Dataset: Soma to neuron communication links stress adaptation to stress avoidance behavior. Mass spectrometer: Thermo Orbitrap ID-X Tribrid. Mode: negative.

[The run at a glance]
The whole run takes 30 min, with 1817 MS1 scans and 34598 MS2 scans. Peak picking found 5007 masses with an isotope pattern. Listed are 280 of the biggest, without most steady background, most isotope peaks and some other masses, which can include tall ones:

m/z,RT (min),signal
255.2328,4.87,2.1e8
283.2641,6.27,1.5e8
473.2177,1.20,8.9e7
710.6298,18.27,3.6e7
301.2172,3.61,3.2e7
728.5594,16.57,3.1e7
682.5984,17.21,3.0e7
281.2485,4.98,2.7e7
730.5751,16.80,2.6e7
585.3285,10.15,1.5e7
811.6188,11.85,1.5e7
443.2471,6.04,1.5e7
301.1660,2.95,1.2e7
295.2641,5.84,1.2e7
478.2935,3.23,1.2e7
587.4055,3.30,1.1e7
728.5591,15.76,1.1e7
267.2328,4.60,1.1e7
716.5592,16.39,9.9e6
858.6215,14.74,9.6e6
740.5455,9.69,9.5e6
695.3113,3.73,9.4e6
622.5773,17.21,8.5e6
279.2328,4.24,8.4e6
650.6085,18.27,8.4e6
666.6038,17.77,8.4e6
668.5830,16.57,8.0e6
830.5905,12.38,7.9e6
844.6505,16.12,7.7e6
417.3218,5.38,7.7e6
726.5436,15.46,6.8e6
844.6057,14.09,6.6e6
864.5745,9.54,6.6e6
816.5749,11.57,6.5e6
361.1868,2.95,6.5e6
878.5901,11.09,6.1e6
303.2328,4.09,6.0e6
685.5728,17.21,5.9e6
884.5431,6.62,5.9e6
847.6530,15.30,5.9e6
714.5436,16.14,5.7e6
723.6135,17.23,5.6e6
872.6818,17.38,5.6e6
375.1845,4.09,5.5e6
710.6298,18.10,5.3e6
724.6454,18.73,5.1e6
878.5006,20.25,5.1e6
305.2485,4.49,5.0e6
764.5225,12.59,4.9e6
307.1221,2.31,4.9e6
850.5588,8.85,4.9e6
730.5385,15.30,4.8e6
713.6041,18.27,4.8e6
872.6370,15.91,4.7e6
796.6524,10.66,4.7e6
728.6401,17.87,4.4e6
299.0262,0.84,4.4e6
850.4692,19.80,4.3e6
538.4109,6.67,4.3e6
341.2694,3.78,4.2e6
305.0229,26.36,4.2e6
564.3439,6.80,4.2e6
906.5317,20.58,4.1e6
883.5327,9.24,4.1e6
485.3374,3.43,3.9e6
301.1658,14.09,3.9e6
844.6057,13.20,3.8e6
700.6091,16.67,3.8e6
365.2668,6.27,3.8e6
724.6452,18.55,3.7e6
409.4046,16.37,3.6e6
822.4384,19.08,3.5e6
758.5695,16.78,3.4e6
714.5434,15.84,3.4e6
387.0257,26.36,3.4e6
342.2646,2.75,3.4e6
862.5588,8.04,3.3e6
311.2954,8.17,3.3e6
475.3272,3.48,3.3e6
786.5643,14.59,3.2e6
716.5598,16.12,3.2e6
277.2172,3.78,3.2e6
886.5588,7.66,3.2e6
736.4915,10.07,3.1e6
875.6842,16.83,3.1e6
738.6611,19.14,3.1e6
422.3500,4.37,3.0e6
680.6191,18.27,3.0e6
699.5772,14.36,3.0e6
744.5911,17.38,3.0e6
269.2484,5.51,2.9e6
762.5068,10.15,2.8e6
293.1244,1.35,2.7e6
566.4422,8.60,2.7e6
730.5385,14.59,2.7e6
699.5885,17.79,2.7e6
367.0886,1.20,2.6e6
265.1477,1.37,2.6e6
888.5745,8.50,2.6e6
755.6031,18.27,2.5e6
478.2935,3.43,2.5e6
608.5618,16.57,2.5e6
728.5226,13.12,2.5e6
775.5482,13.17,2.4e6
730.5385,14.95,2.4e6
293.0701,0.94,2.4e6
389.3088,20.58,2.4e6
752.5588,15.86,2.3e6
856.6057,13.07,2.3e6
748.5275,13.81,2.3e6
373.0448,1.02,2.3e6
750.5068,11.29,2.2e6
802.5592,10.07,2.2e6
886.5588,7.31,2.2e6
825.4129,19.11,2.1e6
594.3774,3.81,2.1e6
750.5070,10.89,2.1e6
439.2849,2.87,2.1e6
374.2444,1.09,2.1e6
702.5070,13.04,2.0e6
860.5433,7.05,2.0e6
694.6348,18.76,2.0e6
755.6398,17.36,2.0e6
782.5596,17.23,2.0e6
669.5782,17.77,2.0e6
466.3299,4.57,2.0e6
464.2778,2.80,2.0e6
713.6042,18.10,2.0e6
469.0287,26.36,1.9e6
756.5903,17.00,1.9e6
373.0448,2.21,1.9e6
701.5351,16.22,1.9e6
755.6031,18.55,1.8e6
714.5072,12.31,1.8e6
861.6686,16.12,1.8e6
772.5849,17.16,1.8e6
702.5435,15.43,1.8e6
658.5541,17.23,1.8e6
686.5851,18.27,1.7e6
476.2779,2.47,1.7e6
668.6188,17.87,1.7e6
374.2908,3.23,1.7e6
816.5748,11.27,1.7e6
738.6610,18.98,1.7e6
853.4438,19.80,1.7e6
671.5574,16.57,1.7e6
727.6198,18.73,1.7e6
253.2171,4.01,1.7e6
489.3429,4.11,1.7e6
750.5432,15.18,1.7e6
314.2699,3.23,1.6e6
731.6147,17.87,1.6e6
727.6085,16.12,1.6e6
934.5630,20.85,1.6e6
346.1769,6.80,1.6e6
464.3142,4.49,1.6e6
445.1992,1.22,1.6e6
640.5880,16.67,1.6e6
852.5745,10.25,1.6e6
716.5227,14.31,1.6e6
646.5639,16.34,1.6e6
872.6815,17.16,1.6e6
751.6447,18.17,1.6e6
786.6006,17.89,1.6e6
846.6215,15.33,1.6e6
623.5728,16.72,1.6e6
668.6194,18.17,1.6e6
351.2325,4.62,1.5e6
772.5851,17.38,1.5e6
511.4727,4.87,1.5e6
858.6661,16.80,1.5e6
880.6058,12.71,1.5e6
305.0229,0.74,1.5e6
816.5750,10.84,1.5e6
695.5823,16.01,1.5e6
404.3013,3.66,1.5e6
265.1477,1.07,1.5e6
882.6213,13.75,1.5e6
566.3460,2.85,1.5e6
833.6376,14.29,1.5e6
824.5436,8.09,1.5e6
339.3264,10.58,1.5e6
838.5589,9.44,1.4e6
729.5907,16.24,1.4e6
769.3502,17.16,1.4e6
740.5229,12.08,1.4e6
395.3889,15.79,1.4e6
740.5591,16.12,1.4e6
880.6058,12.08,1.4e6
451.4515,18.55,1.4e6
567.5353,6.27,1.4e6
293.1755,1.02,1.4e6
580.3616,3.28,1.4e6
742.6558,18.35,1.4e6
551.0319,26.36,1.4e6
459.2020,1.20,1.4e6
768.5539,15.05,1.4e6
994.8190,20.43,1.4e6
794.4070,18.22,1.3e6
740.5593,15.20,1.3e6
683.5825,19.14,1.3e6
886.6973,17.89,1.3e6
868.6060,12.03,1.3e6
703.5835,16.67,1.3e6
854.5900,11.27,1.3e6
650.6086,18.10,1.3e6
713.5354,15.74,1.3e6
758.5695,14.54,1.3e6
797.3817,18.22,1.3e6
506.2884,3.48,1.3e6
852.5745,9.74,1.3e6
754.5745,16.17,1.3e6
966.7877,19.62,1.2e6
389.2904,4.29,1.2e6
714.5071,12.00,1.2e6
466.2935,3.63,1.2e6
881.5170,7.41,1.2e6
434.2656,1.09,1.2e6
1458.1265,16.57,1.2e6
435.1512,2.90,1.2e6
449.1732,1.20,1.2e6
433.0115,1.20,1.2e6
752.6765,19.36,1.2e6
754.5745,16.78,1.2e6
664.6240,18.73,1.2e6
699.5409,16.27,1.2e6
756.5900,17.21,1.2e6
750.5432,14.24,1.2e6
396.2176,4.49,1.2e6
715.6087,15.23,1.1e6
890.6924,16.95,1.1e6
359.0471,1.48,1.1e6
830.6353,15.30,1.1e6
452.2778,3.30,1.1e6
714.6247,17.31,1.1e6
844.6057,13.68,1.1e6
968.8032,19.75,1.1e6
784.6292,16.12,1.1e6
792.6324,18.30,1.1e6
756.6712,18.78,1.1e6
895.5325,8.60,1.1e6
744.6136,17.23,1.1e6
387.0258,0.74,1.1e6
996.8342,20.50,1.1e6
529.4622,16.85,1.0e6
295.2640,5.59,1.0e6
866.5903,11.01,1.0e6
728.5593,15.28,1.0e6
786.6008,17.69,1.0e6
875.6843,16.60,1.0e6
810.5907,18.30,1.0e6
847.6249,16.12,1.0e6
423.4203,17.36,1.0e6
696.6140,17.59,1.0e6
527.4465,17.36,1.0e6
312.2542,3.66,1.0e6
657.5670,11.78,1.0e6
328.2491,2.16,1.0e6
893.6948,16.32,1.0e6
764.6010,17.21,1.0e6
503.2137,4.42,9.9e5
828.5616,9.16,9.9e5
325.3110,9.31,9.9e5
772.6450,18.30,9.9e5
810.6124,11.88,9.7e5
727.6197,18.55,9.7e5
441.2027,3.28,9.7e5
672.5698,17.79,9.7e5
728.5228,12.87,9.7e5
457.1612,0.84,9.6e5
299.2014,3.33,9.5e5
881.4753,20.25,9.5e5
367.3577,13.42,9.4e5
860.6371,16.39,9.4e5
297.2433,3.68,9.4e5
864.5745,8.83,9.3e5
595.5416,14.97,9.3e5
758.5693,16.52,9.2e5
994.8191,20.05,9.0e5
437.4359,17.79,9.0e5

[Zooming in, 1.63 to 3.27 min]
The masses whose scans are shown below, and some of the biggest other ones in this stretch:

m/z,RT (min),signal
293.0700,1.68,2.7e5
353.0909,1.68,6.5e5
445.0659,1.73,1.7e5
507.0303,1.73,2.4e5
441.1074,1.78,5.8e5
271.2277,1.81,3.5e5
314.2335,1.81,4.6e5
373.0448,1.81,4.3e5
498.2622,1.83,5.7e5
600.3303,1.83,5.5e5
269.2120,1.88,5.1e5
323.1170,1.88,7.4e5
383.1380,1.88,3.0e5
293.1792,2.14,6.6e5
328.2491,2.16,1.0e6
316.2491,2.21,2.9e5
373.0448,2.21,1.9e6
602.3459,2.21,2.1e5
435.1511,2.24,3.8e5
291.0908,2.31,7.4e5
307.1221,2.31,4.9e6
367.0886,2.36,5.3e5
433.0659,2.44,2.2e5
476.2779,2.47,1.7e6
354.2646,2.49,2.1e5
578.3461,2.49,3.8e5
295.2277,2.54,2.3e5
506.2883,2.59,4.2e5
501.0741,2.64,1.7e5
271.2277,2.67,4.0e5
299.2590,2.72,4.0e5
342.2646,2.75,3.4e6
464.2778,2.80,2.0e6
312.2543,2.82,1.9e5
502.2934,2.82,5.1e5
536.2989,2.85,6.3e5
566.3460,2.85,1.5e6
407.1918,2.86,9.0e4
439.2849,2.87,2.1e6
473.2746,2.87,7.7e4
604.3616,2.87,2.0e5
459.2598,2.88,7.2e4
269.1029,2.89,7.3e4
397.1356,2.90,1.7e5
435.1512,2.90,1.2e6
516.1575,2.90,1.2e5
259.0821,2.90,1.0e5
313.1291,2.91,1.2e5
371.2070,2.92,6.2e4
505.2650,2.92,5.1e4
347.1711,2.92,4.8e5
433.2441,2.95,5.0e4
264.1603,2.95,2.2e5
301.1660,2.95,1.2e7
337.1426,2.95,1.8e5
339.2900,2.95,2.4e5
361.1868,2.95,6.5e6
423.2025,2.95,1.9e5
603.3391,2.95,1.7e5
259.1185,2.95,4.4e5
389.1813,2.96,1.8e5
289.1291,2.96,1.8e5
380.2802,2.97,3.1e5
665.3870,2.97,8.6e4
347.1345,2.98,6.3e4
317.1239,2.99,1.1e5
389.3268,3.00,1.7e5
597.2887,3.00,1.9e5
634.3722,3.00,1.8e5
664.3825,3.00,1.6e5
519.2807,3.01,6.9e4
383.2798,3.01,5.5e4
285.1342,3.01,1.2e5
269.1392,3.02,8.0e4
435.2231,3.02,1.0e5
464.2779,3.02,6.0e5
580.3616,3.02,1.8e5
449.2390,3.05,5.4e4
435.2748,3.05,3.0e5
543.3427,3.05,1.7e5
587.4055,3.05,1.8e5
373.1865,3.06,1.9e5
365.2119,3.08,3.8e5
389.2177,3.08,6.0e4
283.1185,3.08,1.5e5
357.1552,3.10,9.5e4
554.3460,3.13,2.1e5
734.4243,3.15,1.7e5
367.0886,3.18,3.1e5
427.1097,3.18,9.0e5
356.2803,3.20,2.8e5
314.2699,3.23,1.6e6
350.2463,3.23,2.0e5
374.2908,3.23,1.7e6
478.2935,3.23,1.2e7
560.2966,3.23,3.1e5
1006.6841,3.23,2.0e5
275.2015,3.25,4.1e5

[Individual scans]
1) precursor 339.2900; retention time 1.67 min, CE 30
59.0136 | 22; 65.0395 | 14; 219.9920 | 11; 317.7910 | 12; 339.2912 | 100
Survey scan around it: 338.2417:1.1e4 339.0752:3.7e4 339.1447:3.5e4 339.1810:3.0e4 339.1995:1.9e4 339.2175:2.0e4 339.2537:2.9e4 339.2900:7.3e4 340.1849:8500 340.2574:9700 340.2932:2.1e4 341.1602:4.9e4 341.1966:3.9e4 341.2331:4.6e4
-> Ion formula C21H39O3-; adduct and structure open. (p = 0.93).
Peak assignments: m/z 339.2912 precursor; m/z 65.0395 C5H5-; m/z 59.0136 C2H3O2-

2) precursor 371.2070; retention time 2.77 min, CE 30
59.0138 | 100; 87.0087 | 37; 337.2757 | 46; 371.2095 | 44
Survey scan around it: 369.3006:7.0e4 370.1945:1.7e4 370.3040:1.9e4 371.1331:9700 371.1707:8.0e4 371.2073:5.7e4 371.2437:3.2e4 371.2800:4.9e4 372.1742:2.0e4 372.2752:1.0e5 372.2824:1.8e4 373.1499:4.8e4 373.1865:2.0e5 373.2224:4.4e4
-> Ion formula C19H31O7-; adduct and structure open. (p = 0.93).
Peak assignments: m/z 371.2095 precursor; m/z 87.0087 C3H3O3-; m/z 59.0138 C2H3O2-

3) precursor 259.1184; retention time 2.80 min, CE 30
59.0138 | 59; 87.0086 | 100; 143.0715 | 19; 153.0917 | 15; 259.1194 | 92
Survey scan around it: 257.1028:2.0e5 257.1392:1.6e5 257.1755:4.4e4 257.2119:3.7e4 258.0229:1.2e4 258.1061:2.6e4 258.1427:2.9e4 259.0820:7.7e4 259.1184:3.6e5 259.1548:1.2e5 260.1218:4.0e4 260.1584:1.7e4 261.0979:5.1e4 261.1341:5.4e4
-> Ion formula C12H19O6-; adduct and structure open. (p = 0.99).
Peak assignments: m/z 259.1194 precursor; m/z 153.0917 C9H13O2-; m/z 143.0715 C7H11O3-; m/z 87.0086 C3H3O3-; m/z 59.0138 C2H3O2-

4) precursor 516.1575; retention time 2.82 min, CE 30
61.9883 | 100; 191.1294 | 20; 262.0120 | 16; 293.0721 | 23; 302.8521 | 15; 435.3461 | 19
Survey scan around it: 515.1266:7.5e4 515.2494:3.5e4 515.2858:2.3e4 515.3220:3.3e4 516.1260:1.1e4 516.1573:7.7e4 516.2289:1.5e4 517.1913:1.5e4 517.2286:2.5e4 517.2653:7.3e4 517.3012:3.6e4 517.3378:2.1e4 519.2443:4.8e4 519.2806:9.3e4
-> Tentative formulas, best first: C18H30NO16- 0.17.

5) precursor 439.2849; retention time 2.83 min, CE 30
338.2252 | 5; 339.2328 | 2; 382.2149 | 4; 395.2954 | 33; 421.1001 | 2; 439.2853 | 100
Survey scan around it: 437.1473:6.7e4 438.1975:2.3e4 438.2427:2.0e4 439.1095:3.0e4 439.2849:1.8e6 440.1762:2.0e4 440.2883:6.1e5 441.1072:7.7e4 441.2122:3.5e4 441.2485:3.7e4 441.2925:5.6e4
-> C28H39O4-; most likely C28H40O4 as [M-H]-. No structure assigned. (p = 0.89).
Peak assignments: m/z 439.2853 precursor; m/z 395.2954 C27H39O2- (CO2 lost); m/z 382.2149 C24H30O4-•; m/z 339.2328 C23H31O2-; m/z 338.2252 C23H30O2-•

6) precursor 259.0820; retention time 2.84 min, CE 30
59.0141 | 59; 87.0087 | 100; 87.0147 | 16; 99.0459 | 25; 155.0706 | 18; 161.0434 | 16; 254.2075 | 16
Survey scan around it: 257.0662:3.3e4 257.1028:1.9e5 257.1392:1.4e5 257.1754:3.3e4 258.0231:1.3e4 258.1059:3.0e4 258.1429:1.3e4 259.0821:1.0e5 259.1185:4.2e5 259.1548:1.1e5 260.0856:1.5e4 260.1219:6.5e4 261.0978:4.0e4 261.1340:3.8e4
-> Ion formula C11H15O7-; adduct and structure open. (p = 0.99).
Peak assignments: m/z 155.0706 C8H11O3-; m/z 99.0459 C5H7O2-; m/z 87.0087 C3H3O3-; m/z 59.0141 C2H3O2-

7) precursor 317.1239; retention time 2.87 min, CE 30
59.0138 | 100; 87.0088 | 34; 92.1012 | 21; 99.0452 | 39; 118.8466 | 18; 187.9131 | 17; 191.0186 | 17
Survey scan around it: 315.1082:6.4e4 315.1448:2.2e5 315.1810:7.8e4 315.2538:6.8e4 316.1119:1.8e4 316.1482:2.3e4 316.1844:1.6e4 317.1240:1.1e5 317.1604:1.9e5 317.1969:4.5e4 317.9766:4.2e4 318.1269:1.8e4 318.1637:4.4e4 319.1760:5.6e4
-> Ion formula C14H21O8-; adduct and structure open. (p = 0.97).
Peak assignments: m/z 99.0452 C5H7O2-; m/z 87.0088 C3H3O3-; m/z 59.0138 C2H3O2-

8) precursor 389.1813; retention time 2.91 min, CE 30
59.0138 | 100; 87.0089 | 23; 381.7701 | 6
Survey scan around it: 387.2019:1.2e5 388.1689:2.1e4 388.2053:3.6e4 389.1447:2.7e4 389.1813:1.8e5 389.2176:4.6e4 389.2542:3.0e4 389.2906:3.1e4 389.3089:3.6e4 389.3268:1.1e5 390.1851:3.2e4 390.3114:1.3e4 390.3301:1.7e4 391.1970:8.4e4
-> Tentative composition C18H29O9-. (p = 0.90) The spectrum may be mixed.
Peak assignments: m/z 87.0089 C3H3O3-; m/z 59.0138 C2H3O2-

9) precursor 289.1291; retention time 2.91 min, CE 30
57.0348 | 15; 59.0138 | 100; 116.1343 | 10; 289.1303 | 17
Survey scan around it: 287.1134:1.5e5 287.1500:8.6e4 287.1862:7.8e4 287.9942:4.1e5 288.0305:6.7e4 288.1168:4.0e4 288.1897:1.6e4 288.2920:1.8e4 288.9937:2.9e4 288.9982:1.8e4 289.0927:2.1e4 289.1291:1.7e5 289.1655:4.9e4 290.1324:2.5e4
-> Tentative composition C13H21O7-. (p = 0.75).
Peak assignments: m/z 289.1303 precursor; m/z 59.0138 C2H3O2-; m/z 57.0348 C3H5O-

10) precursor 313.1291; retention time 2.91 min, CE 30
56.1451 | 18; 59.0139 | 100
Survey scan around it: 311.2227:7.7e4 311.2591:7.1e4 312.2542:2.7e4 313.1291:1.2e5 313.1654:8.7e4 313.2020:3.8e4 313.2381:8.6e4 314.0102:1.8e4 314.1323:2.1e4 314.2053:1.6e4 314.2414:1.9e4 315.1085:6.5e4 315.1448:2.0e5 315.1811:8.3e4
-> Tentative composition C15H21O7-. A better scan would help confirm this. (p = 0.86) The spectrum may be mixed.
Peak assignments: m/z 59.0139 C2H3O2-

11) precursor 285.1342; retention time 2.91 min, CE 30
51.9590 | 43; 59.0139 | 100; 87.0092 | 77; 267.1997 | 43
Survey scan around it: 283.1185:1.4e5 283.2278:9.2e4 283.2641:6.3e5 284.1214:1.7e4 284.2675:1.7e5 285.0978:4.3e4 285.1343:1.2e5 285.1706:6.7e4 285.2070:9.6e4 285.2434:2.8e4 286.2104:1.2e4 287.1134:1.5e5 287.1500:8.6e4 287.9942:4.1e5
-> Ion formula C14H21O6-; adduct and structure open. (p = 0.90).
Peak assignments: m/z 87.0092 C3H3O3-; m/z 59.0139 C2H3O2-

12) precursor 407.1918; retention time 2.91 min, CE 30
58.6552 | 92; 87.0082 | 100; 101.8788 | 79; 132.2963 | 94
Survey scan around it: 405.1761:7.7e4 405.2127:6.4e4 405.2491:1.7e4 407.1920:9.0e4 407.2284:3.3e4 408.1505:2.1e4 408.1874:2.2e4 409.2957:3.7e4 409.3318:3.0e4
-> Tentative composition C18H31O10-. A better scan would help confirm this. Much of the strong signal is not assigned to this ion.

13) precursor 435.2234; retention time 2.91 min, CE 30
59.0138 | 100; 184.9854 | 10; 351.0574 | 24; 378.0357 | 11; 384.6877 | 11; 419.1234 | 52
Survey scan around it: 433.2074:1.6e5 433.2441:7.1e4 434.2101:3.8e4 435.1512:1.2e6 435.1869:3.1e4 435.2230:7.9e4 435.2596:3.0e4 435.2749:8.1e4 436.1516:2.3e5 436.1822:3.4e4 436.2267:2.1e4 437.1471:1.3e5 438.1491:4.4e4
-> Tentative composition C20H35O10-. A better scan would help confirm this. The spectrum may be mixed.

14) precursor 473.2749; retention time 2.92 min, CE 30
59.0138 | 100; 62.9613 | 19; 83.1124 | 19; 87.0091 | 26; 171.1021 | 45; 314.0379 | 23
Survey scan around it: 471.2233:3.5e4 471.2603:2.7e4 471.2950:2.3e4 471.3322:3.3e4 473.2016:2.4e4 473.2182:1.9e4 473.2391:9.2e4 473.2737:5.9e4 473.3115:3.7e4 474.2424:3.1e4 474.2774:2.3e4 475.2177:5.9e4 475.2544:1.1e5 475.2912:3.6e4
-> Unknown. The spectrum may be mixed.

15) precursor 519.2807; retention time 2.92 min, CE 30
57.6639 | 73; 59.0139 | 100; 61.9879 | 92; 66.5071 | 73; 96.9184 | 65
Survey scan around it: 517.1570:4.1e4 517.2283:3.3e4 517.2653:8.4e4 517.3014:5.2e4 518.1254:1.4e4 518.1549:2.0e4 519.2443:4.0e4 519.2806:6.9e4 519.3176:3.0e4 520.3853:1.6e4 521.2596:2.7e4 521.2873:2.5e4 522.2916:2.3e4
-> Tentative composition C25H43O11-. A better scan would help confirm this. Much of the strong signal is not assigned to this ion. The spectrum may be mixed.

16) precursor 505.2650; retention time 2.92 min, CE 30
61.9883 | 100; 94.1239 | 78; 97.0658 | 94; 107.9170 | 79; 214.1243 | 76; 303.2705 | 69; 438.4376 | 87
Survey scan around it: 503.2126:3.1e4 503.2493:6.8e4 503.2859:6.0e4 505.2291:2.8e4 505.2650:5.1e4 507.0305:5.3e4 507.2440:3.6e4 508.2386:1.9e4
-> Tentative composition C24H41O11-. A better scan would help confirm this. Much of the strong signal is not assigned to this ion.

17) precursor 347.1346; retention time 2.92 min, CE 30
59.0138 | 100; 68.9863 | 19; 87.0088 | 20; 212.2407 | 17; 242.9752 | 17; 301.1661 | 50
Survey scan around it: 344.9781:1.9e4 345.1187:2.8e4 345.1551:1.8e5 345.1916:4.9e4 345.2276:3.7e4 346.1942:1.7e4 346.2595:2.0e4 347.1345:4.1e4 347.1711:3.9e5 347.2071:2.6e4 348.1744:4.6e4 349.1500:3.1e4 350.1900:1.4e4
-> Tentative composition C15H23O9-. A better scan would help confirm this. (p = 0.89) The spectrum may be mixed.
Peak assignments: m/z 87.0088 C3H3O3-; m/z 59.0138 C2H3O2-

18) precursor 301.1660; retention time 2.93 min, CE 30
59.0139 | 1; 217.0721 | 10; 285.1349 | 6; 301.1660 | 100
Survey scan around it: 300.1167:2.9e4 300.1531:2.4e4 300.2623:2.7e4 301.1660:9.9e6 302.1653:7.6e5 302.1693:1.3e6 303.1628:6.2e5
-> Tentative composition C15H25O6-. This ion alone may not settle the call. (p = 0.55).
Peak assignments: m/z 301.1660 precursor; m/z 285.1349 C14H21O6- (CH4 lost); m/z 217.0721 C9H13O6- (C6H12 lost); m/z 59.0139 C2H3O2-

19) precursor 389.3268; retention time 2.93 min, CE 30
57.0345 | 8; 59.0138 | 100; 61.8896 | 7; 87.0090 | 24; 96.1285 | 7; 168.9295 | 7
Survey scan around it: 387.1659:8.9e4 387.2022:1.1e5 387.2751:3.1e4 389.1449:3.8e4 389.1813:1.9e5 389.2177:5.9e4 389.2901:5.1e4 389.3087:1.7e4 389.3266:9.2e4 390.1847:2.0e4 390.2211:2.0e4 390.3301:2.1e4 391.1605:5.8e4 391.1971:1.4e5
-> Ion formula C22H45O5-; adduct and structure open. (p = 0.95).
Peak assignments: m/z 87.0090 C3H3O3-; m/z 59.0138 C2H3O2-; m/z 57.0345 C3H5O-

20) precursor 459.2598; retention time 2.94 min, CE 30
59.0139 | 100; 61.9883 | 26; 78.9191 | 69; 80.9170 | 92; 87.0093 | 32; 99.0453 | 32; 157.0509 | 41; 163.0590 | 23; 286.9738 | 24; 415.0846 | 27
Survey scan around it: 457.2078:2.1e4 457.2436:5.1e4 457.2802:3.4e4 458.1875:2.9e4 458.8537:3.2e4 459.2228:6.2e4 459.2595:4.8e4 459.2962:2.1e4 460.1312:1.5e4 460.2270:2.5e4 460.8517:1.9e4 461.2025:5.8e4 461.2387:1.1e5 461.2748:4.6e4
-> Tentative composition C23H39O9-. This ion alone may not settle the call. The spectrum may be mixed.

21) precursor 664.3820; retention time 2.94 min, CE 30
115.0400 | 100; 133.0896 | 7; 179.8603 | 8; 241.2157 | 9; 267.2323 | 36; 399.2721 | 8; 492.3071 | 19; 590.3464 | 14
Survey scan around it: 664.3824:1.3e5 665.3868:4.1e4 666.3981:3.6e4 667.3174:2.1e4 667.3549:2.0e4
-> Probably PC 22:2;O, C30H56NO9P, as [M+CH3COO]-. (p = 0.72).
Peak assignments: m/z 590.3464 C29H53NO9P- (C3H6O2 lost); m/z 267.2323 C17H31O2-; m/z 115.0400 C5H7O3-

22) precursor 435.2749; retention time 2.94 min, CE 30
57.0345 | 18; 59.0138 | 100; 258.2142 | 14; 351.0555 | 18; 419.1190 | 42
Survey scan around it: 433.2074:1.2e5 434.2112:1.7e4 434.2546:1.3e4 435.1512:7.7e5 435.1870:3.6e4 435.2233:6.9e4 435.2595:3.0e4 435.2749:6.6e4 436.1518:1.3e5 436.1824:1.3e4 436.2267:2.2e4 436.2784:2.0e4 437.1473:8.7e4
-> Tentative composition C25H39O6-. A better scan would help confirm this. (p = 0.88) The spectrum may be mixed.
Peak assignments: m/z 59.0138 C2H3O2-; m/z 57.0345 C3H5O-

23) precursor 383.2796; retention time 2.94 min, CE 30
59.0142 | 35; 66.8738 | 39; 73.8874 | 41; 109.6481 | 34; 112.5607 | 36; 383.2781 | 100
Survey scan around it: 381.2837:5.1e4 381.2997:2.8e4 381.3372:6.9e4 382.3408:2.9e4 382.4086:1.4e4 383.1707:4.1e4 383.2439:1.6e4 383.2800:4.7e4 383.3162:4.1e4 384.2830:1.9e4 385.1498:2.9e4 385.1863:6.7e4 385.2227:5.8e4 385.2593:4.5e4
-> Tentative composition C22H39O5-. A better scan would help confirm this. Much of the strong signal is not assigned to this ion. The spectrum may be mixed.

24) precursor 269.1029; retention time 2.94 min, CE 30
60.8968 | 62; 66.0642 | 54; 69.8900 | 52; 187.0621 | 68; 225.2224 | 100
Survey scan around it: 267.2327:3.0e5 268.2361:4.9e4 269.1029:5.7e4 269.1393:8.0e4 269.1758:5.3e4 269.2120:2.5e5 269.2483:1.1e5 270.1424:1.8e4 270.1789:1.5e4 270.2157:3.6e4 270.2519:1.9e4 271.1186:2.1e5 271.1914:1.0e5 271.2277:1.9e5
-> Tentative composition C13H17O6-. A better scan would help confirm this. The spectrum may be mixed.

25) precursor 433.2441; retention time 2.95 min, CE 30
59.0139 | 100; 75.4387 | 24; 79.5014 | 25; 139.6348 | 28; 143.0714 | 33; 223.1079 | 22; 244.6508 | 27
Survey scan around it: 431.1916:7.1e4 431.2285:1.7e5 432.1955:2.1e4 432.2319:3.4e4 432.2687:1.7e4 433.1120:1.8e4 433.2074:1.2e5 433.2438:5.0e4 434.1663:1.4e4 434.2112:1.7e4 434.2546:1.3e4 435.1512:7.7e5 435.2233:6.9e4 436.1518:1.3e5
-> Ion formula C21H37O9-; adduct and structure open. This ion alone may not settle the call. (p = 0.91) The spectrum may be mixed.
Peak assignments: m/z 143.0714 C7H11O3-; m/z 59.0139 C2H3O2-

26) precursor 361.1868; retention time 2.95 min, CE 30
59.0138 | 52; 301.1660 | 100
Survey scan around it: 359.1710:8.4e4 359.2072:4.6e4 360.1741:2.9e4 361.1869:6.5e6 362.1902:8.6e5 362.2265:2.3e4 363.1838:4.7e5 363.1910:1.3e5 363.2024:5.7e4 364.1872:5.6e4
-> Ion formula C17H29O8-; adduct and structure open. (p = 0.94).
Peak assignments: m/z 301.1660 C15H25O6- (C2H4O2 lost); m/z 59.0138 C2H3O2-

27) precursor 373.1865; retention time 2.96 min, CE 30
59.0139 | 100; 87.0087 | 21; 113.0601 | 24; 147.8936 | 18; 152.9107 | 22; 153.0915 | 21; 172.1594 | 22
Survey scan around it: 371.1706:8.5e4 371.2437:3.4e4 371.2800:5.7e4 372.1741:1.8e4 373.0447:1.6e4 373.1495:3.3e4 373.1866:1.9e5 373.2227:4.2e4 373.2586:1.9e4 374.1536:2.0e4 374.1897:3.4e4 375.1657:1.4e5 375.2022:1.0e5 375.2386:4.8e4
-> Ion formula C18H29O8-; adduct and structure open. (p = 0.98).
Peak assignments: m/z 153.0915 C9H13O2-; m/z 113.0601 C6H9O2-; m/z 87.0087 C3H3O3-; m/z 59.0139 C2H3O2-

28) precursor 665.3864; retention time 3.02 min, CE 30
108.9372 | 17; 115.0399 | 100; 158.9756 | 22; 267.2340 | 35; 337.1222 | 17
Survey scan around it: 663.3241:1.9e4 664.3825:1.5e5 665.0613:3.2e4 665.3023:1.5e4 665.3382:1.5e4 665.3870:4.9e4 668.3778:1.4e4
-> Tentatively the lipid PC 22:2;O (C30H56NO9P, [M+CH3COO]-). What was isolated is the M+1 isotope of that ion. (p = 0.68) The spectrum may be mixed.

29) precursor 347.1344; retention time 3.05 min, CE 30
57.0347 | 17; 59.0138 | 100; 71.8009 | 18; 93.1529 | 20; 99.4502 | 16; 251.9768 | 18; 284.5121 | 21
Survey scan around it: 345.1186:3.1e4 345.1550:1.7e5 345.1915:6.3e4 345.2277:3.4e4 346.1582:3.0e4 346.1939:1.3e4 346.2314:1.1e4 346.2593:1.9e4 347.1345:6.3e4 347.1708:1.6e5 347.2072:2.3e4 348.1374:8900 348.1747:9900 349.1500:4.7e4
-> Ion formula C15H23O9-; adduct and structure open. (p = 0.95) The spectrum may be mixed.
Peak assignments: m/z 59.0138 C2H3O2-; m/z 57.0347 C3H5O-

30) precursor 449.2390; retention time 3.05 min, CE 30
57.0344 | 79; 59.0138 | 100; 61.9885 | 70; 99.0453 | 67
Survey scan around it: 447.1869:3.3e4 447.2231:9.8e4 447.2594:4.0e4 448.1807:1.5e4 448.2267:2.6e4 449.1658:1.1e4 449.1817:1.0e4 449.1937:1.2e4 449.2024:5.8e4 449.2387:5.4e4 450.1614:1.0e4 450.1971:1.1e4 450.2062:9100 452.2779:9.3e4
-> Ion formula C21H37O10-; adduct and structure open. This ion alone may not settle the call. (p = 0.91).
Peak assignments: m/z 99.0453 C5H7O2-; m/z 59.0138 C2H3O2-; m/z 57.0344 C3H5O-

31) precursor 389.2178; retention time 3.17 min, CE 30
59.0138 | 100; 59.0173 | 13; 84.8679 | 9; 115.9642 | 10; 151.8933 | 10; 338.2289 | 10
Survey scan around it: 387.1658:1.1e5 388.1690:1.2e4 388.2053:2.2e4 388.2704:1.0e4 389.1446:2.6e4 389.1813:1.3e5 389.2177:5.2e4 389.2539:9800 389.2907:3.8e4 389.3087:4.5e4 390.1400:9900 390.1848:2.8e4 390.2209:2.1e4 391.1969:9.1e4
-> Ion formula C19H33O8-; adduct and structure open. A better scan would help confirm this. (p = 0.96) The spectrum may be mixed.
Peak assignments: m/z 59.0138 C2H3O2-

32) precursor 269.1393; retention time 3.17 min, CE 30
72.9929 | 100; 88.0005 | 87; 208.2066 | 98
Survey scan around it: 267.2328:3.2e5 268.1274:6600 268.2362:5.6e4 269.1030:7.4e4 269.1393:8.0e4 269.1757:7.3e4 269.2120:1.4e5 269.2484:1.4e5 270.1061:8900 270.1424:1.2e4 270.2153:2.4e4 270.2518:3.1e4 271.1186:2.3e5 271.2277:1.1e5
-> Tentative composition C14H21O5-. The spectrum may be mixed.

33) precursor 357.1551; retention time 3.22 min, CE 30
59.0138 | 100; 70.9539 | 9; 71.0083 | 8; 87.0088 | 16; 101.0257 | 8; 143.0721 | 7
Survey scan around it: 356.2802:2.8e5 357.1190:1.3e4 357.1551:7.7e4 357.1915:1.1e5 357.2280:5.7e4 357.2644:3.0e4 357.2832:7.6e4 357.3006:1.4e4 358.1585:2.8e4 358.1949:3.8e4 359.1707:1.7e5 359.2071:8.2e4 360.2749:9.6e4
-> Ion formula C17H25O8-; adduct and structure open. (p = 0.96).
Peak assignments: m/z 143.0721 C7H11O3-; m/z 87.0088 C3H3O3-; m/z 59.0138 C2H3O2-

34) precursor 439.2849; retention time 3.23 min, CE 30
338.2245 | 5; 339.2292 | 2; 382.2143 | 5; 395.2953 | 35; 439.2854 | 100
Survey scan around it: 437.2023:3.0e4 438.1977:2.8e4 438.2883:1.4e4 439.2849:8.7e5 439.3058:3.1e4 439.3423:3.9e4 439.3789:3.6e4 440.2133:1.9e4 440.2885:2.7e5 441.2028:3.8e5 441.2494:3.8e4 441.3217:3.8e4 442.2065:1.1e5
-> C28H39O4-; most likely C28H40O4 as [M-H]-. No structure assigned. (p = 0.89).
Peak assignments: m/z 439.2854 precursor; m/z 395.2953 C27H39O2- (CO2 lost); m/z 382.2143 C24H30O4-•; m/z 338.2245 C23H30O2-•

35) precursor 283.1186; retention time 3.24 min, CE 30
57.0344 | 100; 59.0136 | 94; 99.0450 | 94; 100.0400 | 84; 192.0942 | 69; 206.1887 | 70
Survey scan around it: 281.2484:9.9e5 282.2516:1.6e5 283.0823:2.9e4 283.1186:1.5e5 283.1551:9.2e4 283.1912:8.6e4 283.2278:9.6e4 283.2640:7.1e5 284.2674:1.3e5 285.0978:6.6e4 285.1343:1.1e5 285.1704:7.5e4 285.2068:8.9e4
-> Tentative composition C14H19O6-. A better scan would help confirm this. (p = 0.90) The spectrum may be mixed.
Peak assignments: m/z 99.0450 C5H7O2-; m/z 59.0136 C2H3O2-; m/z 57.0344 C3H5O-

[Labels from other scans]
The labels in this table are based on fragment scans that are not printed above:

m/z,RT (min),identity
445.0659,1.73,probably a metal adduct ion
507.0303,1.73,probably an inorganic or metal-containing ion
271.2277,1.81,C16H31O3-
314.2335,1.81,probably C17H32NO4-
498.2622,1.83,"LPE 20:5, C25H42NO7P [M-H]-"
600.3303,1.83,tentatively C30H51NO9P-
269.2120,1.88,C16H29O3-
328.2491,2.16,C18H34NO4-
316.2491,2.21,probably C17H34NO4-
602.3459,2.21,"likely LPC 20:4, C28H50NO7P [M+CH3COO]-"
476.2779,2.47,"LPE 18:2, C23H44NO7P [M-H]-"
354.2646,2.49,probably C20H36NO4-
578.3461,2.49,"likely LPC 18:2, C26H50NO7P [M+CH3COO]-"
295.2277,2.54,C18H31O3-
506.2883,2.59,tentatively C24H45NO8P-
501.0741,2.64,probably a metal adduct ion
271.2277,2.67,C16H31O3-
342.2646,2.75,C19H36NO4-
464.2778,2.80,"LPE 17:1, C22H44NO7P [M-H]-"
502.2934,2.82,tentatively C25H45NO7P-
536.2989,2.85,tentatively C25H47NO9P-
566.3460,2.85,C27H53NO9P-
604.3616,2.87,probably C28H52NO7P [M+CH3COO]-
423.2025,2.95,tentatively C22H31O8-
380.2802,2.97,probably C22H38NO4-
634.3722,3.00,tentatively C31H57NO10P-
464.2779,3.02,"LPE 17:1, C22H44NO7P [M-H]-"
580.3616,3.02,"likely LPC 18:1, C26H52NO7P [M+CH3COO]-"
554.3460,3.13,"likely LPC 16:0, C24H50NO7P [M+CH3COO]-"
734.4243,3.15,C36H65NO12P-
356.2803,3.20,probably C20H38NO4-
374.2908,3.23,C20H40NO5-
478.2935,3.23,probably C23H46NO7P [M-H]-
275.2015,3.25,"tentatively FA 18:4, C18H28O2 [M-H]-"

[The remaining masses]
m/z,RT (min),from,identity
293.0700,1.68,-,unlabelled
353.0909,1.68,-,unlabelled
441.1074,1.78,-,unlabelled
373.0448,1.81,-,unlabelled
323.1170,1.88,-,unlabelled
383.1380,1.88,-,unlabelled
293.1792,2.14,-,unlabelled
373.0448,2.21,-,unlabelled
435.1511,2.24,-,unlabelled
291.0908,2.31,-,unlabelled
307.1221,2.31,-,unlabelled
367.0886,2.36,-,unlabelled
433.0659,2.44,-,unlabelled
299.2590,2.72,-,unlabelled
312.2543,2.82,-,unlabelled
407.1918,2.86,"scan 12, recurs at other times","tentatively C18H31O10- (the spectrum may be mixed) (perhaps background, or a peak's tail)"
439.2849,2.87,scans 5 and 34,probably C28H40O4 [M-H]-
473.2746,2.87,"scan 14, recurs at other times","unlabelled (perhaps background, or a peak's tail)"
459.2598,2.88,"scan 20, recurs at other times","tentatively C23H39O9- (the spectrum may be mixed) (perhaps background, or a peak's tail)"
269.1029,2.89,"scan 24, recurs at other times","tentatively C13H17O6- (the spectrum may be mixed) (perhaps background, or a peak's tail)"
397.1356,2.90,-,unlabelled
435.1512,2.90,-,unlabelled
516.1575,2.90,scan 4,unlabelled
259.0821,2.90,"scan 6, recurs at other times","C11H15O7- (perhaps background, or a peak's tail)"
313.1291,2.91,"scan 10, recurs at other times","tentatively C15H21O7- (the spectrum may be mixed) (perhaps background, or a peak's tail)"
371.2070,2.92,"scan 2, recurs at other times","C19H31O7- (perhaps background, or a peak's tail)"
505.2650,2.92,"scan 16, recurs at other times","tentatively C24H41O11- (the spectrum may be mixed) (perhaps background, or a peak's tail)"
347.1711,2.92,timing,probably [M+HCOO]- of the molecule that gives 301.1660 (tentatively C15H26O6)
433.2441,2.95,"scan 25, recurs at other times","probably C21H37O9- (the spectrum may be mixed) (perhaps background, or a peak's tail)"
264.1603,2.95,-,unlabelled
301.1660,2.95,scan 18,"tentatively C15H25O6-, which with 347.1711, 337.1426 and 603.3391 fits [M-H]- of C15H26O6"
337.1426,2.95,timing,probably [M+Cl]- of the molecule that gives 301.1660 (tentatively C15H26O6)
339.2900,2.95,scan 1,C21H39O3-
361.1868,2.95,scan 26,C17H29O8-
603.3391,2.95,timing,probably [2M-H]- of the molecule that gives 301.1660 (tentatively C15H26O6)
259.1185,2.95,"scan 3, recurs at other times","C12H19O6- (perhaps background, or a peak's tail)"
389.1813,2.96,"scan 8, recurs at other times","tentatively C18H29O9- (the spectrum may be mixed) (perhaps background, or a peak's tail)"
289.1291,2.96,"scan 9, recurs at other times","tentatively C13H21O7- (perhaps background, or a peak's tail)"
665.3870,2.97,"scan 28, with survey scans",probably an isotope peak of 664.3825
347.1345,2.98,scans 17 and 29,tentatively C15H23O9- (the spectrum may be mixed)
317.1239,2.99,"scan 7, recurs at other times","C14H21O8- (perhaps background, or a peak's tail)"
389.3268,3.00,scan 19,C22H45O5-
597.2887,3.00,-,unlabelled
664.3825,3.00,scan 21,"likely PC 22:2;O, C30H56NO9P [M+CH3COO]-"
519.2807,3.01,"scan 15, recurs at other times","tentatively C25H43O11- (the spectrum may be mixed) (perhaps background, or a peak's tail)"
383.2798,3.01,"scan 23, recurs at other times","tentatively C22H39O5- (the spectrum may be mixed) (perhaps background, or a peak's tail)"
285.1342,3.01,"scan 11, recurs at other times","C14H21O6- (perhaps background, or a peak's tail)"
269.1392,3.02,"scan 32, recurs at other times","tentatively C14H21O5- (the spectrum may be mixed) (perhaps background, or a peak's tail)"
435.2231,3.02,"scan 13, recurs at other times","tentatively C20H35O10- (the spectrum may be mixed) (perhaps background, or a peak's tail)"
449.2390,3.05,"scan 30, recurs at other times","probably C21H37O10- (perhaps background, or a peak's tail)"
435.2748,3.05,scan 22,tentatively C25H39O6- (the spectrum may be mixed)
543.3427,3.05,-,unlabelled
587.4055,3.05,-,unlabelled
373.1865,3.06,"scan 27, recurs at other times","C18H29O8- (perhaps background, or a peak's tail)"
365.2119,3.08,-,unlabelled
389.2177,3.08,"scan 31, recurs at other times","probably C19H33O8- (the spectrum may be mixed) (perhaps background, or a peak's tail)"
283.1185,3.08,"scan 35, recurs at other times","tentatively C14H19O6- (the spectrum may be mixed) (perhaps background, or a peak's tail)"
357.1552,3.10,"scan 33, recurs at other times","C17H25O8- (perhaps background, or a peak's tail)"
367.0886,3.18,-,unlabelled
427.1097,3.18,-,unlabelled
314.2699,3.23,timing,probably [M-H]- of the molecule that gives 374.2908 (C18H37NO3)
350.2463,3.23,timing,probably [M+Cl]- of the molecule that gives 374.2908 (C18H37NO3)
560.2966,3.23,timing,probably [M-H+CH3COONa]- of the molecule that gives 478.2935 (C23H46NO7P)
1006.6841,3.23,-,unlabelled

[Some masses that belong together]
- At 2.95 min, 4 masses probably come from one molecule, C15H26O6: 301.1660 [M-H]-, 347.1711 [M+HCOO]-, 337.1426 [M+Cl]- and 603.3391 [2M-H]-.
- At 3.23 min, 2 masses probably come from one molecule, C23H46NO7P: 478.2935 [M-H]- and 560.2966 [M-H+CH3COONa]-.
- At 3.23 min, 3 masses probably come from one molecule, C18H37NO3: 374.2908 [M+CH3COO]-, 314.2699 [M-H]- and 350.2463 [M+Cl]-.